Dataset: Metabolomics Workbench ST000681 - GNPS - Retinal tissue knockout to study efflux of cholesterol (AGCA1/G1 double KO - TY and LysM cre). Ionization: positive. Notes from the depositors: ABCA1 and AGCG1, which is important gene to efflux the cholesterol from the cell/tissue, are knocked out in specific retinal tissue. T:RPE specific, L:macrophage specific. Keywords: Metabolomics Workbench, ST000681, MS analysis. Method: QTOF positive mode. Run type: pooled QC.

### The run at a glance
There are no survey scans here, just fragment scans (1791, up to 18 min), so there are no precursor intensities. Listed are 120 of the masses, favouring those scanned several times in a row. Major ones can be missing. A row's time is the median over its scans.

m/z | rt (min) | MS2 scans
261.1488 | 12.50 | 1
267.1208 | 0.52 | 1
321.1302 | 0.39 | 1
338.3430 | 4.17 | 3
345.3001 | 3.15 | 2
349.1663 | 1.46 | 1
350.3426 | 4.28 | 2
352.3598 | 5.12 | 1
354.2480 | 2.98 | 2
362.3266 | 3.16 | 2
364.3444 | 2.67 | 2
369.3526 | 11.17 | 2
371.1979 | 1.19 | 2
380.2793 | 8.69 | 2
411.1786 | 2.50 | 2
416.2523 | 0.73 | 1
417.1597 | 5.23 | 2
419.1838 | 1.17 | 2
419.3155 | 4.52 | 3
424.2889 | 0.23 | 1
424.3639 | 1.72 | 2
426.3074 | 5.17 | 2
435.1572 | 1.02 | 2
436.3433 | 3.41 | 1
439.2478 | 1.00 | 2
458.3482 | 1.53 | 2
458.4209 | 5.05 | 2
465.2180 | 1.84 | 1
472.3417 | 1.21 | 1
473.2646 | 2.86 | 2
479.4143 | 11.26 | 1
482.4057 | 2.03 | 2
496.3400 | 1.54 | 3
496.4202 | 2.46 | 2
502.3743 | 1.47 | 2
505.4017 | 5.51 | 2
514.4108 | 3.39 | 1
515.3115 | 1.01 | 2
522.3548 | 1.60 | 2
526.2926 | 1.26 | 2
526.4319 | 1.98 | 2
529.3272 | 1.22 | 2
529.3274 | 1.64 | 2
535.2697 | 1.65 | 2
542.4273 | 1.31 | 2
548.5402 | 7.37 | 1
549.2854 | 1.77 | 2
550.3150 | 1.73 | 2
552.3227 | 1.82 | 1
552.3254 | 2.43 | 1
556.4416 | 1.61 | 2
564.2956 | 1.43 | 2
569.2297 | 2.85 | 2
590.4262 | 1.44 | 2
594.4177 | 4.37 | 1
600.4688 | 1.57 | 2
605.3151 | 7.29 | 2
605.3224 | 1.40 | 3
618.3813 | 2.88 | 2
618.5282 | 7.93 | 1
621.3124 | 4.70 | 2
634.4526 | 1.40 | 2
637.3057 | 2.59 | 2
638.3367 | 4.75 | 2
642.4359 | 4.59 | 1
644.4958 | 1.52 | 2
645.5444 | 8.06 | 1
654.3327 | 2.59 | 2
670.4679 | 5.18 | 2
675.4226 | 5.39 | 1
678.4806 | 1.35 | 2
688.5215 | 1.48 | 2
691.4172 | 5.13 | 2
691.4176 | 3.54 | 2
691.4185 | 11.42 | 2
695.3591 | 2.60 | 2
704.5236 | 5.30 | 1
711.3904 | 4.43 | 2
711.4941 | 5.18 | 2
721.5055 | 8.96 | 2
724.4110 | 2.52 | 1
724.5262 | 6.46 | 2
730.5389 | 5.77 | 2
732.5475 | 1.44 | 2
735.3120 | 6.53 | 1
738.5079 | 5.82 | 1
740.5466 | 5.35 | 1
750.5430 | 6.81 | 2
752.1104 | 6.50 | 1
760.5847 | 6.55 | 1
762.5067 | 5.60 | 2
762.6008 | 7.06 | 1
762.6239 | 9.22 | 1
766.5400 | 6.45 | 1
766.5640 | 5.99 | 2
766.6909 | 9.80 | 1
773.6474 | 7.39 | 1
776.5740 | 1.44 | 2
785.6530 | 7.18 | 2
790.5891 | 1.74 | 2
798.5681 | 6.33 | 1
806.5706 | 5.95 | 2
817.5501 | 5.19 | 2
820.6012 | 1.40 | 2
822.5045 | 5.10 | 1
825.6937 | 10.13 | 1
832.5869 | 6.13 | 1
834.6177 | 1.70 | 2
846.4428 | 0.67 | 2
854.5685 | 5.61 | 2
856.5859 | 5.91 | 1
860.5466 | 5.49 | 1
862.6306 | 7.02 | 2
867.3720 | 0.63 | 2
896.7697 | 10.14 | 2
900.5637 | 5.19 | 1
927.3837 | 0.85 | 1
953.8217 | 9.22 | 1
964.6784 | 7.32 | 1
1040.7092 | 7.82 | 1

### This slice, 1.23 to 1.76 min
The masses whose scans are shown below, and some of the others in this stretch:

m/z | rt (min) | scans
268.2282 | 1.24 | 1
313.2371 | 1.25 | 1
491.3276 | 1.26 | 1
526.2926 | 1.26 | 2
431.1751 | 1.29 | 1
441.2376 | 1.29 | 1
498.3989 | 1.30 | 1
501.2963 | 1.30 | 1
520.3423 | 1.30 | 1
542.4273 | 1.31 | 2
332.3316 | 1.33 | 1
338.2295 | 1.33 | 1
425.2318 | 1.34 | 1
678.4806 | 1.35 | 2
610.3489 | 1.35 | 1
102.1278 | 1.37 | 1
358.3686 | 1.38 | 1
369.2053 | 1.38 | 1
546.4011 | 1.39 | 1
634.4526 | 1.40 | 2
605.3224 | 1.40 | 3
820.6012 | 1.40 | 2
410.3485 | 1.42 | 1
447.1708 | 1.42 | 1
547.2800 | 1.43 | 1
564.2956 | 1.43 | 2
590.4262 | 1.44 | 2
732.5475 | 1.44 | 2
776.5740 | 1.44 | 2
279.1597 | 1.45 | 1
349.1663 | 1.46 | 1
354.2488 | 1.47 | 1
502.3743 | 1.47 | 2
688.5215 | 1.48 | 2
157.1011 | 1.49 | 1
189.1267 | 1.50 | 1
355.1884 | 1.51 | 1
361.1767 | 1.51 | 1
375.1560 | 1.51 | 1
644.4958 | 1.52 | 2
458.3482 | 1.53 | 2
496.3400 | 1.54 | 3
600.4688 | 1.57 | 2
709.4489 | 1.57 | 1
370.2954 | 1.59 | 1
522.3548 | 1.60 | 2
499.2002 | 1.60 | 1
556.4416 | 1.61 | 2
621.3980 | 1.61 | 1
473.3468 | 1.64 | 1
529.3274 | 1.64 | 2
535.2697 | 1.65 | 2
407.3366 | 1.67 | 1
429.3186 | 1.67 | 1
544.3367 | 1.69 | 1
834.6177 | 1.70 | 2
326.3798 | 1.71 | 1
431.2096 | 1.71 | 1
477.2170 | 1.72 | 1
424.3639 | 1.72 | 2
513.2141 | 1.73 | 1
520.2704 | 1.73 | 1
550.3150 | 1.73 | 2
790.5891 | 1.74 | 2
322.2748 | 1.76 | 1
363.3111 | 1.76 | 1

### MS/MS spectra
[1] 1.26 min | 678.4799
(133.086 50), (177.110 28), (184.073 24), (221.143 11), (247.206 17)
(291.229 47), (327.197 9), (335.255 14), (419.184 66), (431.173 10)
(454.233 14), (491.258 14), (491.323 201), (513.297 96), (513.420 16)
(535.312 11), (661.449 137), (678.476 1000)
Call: Best ion formula, uncertain: C35H68NO11+. (p = 0.61).
Peak assignments: m/z 678.476 precursor; m/z 661.449 C35H65O11+ (NH3 lost); m/z 535.312 C26H47O11+ (C9H21N lost); m/z 491.323 C25H47O9+ (C10H21NO2 lost); m/z 335.255 C21H35O3+; m/z 327.197 C21H27O3+; m/z 247.206 C17H27O+; m/z 133.086 C6H13O3+
Chance of each structure for C35H64O11 [M+NH4]+: CCCCCCCCCc1ccc(OCCOCCOCCOCCOCCOCCOCCOCCOCCOCCO)cc1, p=0.48; none of these, p=0.52

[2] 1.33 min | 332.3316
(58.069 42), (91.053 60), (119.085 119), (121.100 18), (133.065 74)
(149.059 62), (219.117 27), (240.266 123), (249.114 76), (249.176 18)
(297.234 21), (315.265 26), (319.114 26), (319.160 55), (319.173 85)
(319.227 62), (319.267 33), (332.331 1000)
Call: Best ion formula, uncertain: C23H42N+.

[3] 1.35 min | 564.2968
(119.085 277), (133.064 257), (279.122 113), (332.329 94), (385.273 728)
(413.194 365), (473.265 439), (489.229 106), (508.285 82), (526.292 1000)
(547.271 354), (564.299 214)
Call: Neutral losses: NH3 to 547.271.

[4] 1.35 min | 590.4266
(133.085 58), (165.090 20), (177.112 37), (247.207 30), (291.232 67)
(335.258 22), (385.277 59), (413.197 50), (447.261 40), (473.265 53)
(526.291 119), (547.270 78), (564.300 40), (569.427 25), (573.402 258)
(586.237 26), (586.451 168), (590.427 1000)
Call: Best ion formula, uncertain: C31H60NO9+.

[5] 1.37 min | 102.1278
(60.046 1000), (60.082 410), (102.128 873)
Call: Best ion formula, uncertain: C6H16N+. Much of the strong signal is not assigned to this ion.

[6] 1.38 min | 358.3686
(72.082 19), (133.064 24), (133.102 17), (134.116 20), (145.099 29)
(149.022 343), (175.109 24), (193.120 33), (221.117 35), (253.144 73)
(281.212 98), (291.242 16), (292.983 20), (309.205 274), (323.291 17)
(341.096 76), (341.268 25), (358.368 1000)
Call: Best ion formula, uncertain: C22H48NO2+. A better scan would help confirm this.

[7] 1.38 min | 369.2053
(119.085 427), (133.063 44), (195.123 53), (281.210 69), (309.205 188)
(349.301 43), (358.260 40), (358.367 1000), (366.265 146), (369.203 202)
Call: Best ion formula, uncertain: C23H29O4+. A better scan would help confirm this. Much of the strong signal is not assigned to this ion.

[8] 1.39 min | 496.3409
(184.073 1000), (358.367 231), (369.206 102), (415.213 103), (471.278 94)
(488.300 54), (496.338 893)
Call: Composition C24H51NO7P+; not identified further. (p = 1.00). Class: Glycerophospholipids.
Peak assignments: m/z 496.338 precursor; m/z 369.206 C16H34O7P+ (C8H17N lost); m/z 358.367 C22H48NO2+ (C2H3O5P lost); m/z 184.073 C5H15NO4P+

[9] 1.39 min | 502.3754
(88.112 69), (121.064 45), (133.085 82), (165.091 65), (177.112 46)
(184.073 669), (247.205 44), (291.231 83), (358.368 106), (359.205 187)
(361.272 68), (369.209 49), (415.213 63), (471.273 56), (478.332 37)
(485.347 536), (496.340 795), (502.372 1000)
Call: Neutral losses: NH3 to 485.347. Fragments with one fitting formula: 88.112 C5H14N+.

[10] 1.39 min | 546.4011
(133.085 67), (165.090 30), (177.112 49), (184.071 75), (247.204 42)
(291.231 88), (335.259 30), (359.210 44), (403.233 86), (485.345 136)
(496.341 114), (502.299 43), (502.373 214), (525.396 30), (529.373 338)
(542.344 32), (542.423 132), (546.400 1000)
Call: Composition C29H56NO8+; not identified further. A better scan would help confirm this. (p = 0.94).
Peak assignments: m/z 546.400 precursor; m/z 529.373 C29H53O8+ (NH3 lost); m/z 502.373 C27H52NO7+ (C2H4O lost); m/z 485.345 C27H49O7+ (C2H7NO lost); m/z 403.233 C20H35O8+ (C9H21N lost); m/z 291.231 C19H31O2+; m/z 247.204 C17H27O+; m/z 165.090 C10H13O2+

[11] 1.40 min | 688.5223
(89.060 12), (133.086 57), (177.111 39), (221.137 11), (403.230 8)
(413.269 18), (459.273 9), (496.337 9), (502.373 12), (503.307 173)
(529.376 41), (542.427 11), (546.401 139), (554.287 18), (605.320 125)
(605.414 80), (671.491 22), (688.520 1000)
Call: Best ion formula, uncertain: C34H74NO12+. A better scan would help confirm this.

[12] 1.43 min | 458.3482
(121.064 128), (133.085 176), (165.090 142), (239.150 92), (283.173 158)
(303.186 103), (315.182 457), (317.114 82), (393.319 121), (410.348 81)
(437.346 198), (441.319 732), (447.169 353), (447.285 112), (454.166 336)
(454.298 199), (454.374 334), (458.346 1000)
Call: Composition C25H48NO6+; not identified further. A better scan would help confirm this.

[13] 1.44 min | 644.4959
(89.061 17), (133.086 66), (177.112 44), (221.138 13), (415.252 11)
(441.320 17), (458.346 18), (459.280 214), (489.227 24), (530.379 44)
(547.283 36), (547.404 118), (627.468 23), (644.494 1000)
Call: Composition C32H70NO11+; not identified further. (p = 0.96). Class: Organooxygen compounds.
Peak assignments: m/z 644.494 precursor; m/z 627.468 C32H67O11+ (NH3 lost); m/z 459.280 C20H43O11+ (C12H27N lost); m/z 415.252 C18H39O10+; m/z 221.138 C10H21O5+; m/z 177.112 C8H17O4+; m/z 133.086 C6H13O3+; m/z 89.061 C4H9O2+

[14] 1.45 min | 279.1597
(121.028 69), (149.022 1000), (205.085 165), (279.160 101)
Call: [M+H]+ of C16H22O4; a weak lead is Dibutyl phthalate, CCCCOC(=O)c1ccccc1C(=O)OCCCC or something close to it. (p = 0.52). Class: Benzene and substituted derivatives.
Peak assignments: m/z 279.160 precursor; m/z 205.085 C12H13O3+ (C4H10O lost); m/z 149.022 C8H5O3+ (C8H18O lost); m/z 121.028 C7H5O2+ (C9H18O2 lost)
Chance of each structure for C16H22O4 [M+H]+: Dibutyl phthalate, CCCCOC(=O)c1ccccc1C(=O)OCCCC, p=0.36; Octyl hydrogen phthalate, CCCCCCCCOC(=O)c1ccccc1C(=O)O, p=0.08; Butyl isobutyl phthalate, CCCCOC(=O)c1ccccc1C(=O)OCC(C)C, p=0.07; Diisobutyl phthalate, CC(C)COC(=O)c1ccccc1C(=O)OCC(C)C, p=0.04; none of these, p=0.45

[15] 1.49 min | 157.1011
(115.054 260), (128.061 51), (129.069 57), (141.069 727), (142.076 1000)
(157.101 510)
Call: Composition C12H13+; not identified further.

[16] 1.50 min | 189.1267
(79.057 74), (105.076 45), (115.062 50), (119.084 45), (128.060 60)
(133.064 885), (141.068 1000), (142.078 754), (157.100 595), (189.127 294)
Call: Composition C13H17O+; not identified further. A better scan would help confirm this. (p = 0.97).
Peak assignments: m/z 189.127 precursor; m/z 157.100 C12H13+ (CH4O lost); m/z 141.068 C11H9+; m/z 133.064 C9H9O+ (C4H8 lost)
Chance of each structure for C13H16O [M+H]+: 1-(4-ethylphenyl)-3-methylbut-2-en-1-one, CCc1ccc(C(=O)C=C(C)C)cc1, p=0.11; none of these, p=0.89

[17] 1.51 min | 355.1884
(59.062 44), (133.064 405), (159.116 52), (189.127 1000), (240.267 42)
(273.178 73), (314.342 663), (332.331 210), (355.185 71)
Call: Best ion formula, uncertain: C22H27O4+. (p = 0.57).
Peak assignments: m/z 189.127 C13H17O+ (C9H10O3 lost); m/z 159.116 C12H15+ (C10H12O4 lost); m/z 133.064 C9H9O+

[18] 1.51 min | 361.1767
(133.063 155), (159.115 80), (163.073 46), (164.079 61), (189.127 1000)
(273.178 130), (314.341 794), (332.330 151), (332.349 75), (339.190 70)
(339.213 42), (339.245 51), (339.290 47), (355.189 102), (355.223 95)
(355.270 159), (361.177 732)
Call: Best ion formula, uncertain: C22H26NaO3+. This ion alone may not settle the call.

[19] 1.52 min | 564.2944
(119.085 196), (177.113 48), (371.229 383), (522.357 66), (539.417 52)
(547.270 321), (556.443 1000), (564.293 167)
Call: Neutral losses: NH3 to 547.270. Fragments with one fitting formula: 119.085 C9H11+.

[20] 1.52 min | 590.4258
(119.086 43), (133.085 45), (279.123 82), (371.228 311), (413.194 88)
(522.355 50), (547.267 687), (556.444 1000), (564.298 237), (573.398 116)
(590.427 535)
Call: Best ion formula, uncertain: C31H60NO9+. A better scan would help confirm this. Much of the strong signal is not assigned to this ion.

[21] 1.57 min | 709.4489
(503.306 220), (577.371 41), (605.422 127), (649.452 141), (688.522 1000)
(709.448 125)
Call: Best ion formula, uncertain: C34H70KO12+. This ion alone may not settle the call. Much of the strong signal is not assigned to this ion.

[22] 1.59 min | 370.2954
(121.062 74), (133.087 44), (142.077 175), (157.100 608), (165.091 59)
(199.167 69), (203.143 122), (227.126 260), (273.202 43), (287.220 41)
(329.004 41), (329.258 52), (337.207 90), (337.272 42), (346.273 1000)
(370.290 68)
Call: Composition C21H40NO4+; not identified further. A better scan would help confirm this.

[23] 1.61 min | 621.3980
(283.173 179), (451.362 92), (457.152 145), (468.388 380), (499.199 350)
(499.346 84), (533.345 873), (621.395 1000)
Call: [M+K]+ of C30H62O10; a weak lead is Polidocanol, CCCCCCCCCCCCOCCOCCOCCOCCOCCOCCOCCOCCOCCO or something close to it. This ion alone may not settle the call. (p = 0.70).
Peak assignments: m/z 621.395 precursor; m/z 533.345 C26H54KO8+ (C4H8O2 lost); m/z 499.346 C24H51O10+ (C6H11K lost); m/z 451.362 C24H51O7+ (C6H11KO3 lost); m/z 283.173 C12H27O7+

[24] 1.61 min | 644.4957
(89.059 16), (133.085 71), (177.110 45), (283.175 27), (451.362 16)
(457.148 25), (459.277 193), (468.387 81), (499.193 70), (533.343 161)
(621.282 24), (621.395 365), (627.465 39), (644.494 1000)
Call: Composition C32H70NO11+; not identified further. A better scan would help confirm this.

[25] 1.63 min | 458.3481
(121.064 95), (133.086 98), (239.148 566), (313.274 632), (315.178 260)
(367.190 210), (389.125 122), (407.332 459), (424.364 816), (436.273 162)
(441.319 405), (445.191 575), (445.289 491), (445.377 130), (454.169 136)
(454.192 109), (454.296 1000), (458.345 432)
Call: Composition C25H48NO6+; not identified further. A better scan would help confirm this. Much of the strong signal is not assigned to this ion.

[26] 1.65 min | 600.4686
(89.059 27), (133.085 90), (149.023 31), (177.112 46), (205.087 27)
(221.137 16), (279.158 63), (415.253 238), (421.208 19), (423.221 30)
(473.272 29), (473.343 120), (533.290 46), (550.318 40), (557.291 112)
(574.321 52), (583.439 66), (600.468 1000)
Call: Elutes with scan 23, and together they fit one molecule, C30H62O10, as [M+K]+ there and [M+NH4]+ here. [M+NH4]+ of C30H62O10; a weak lead is Polidocanol, CCCCCCCCCCCCOCCOCCOCCOCCOCCOCCOCCOCCOCCO or something close to it. (p = 0.51). Class: Organooxygen compounds.
Peak assignments: m/z 600.468 precursor; m/z 583.439 C30H63O10+ (NH3 lost); m/z 415.253 C18H39O10+ (C12H27N lost); m/z 279.158 C16H23O4+; m/z 221.137 C10H21O5+; m/z 205.087 C12H13O3+; m/z 177.112 C8H17O4+; m/z 149.023 C8H5O3+; m/z 133.085 C6H13O3+; m/z 89.059 C4H9O2+
Chance of each structure for C30H62O10 [M+NH4]+: Polidocanol, CCCCCCCCCCCCOCCOCCOCCOCCOCCOCCOCCOCCOCCO, p=0.46; CCCCCCCCCCC(C)OCCOCCOCCOCCOCCOCCOCCOCCOCCO (in silico), p=0.04; none of these, p=0.50

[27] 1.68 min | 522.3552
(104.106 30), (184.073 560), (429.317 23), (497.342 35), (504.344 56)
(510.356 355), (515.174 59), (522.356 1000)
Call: Fragments are those of a lysophosphatidylcholine. Mass fits LPC 18:1, C26H52NO7P, as [M+H]+.
Peak assignments: m/z 522.356 precursor; m/z 504.344 C26H51NO6P+ (H2O lost); m/z 184.073 C5H15NO4P+; m/z 104.106 C5H14NO+

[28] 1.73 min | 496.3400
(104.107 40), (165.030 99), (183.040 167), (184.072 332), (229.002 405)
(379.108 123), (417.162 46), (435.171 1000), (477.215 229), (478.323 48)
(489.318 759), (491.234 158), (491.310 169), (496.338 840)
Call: Fragments are those of a lysophosphatidylcholine. Mass fits LPC 16:0, C24H50NO7P, as [M+H]+.
Peak assignments: m/z 496.338 precursor; m/z 184.072 C5H15NO4P+; m/z 183.040 C5H12O5P+; m/z 165.030 C5H10O4P+; m/z 104.107 C5H14NO+

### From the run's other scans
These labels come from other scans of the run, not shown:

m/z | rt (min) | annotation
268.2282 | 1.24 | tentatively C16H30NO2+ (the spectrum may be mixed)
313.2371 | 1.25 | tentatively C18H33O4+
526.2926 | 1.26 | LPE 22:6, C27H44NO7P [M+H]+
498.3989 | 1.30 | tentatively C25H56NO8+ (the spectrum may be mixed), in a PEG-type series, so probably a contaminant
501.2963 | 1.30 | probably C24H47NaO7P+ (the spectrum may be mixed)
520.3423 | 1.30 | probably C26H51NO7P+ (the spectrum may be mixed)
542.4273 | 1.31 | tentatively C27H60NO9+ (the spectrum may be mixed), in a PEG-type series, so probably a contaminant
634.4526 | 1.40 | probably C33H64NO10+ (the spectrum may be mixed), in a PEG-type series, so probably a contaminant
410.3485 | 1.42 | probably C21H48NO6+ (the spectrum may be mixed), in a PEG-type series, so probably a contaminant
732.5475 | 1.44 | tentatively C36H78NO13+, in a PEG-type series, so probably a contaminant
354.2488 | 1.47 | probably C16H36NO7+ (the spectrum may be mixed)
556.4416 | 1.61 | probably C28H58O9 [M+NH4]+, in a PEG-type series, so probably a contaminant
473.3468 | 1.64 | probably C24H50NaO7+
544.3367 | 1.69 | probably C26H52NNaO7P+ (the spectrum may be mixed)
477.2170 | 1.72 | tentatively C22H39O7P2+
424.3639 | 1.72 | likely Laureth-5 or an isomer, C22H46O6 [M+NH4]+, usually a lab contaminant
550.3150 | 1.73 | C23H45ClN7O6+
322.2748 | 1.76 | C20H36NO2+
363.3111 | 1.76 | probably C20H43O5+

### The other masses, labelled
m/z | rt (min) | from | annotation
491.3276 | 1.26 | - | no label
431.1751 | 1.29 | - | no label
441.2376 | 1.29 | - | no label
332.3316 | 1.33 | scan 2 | tentatively C23H42N+
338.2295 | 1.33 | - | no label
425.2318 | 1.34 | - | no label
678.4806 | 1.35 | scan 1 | tentatively C35H68NO11+, in a PEG-type series, so probably a contaminant
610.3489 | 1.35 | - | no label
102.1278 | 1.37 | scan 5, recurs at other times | tentatively C6H16N+ (the spectrum may be mixed) (perhaps background, or a peak's tail)
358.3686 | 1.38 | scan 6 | tentatively C22H48NO2+
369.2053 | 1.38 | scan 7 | tentatively C23H29O4+ (the spectrum may be mixed)
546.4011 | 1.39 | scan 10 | probably C29H56NO8+, in a PEG-type series, so probably a contaminant
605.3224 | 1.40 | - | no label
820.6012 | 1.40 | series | probably a PEG-type polymer or detergent, in a series with steps of C2H4O
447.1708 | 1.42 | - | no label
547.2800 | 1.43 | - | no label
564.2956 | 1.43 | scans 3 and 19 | no label
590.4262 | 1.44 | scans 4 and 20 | tentatively C31H60NO9+, in a PEG-type series, so probably a contaminant
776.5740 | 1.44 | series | probably a PEG-type polymer or detergent, in a series with steps of C2H4O
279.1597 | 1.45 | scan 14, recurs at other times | tentatively Dibutyl phthalate or an isomer, C16H22O4 [M+H]+, usually a lab contaminant (perhaps background, or a peak's tail)
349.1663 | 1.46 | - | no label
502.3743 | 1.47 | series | probably a PEG-type polymer or detergent, in a series with steps of C2H4O
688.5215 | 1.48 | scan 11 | tentatively C34H74NO12+, in a PEG-type series, so probably a contaminant
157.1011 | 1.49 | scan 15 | probably C12H13+
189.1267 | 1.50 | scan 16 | probably C13H17O+
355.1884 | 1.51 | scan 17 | tentatively C22H27O4+
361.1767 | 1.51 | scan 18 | tentatively C22H26NaO3+
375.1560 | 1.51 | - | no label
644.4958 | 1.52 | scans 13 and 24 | C32H70NO11+, in a PEG-type series, so probably a contaminant
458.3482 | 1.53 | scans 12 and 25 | probably C25H48NO6+, in a PEG-type series, so probably a contaminant
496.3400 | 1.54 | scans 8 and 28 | LPC 16:0, C24H50NO7P [M+H]+
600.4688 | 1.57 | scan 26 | tentatively Polidocanol or an isomer, C30H62O10 [M+NH4]+, usually a lab contaminant
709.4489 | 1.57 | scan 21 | tentatively C34H70KO12+ (the spectrum may be mixed)
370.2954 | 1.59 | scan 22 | probably C21H40NO4+, in a PEG-type series, so probably a contaminant
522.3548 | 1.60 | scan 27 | LPC 18:1, C26H52NO7P [M+H]+
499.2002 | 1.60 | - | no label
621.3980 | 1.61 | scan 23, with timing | probably [M+K]+ of the molecule that gives 600.4688 (tentatively Polidocanol or an isomer), usually a lab contaminant
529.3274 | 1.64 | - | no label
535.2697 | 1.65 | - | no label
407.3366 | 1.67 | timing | probably [M+H]+ of the molecule that gives 424.3639 (likely Laureth-5 or an isomer), usually a lab contaminant
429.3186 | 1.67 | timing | probably [M+Na]+ of the molecule that gives 424.3639 (likely Laureth-5 or an isomer), usually a lab contaminant
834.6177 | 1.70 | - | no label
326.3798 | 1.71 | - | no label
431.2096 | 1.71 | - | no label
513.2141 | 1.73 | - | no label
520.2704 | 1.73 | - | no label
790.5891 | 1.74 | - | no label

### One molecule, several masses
- At 1.57 min, 2 masses probably come from one molecule, tentatively Polidocanol or an isomer (C30H62O10), usually a lab contaminant: 600.4688 [M+NH4]+ and 621.3980 [M+K]+.
- At 1.72 min, 3 masses probably come from one molecule, likely Laureth-5 or an isomer (C22H46O6), usually a lab contaminant: 424.3639 [M+NH4]+, 407.3366 [M+H]+ and 429.3186 [M+Na]+.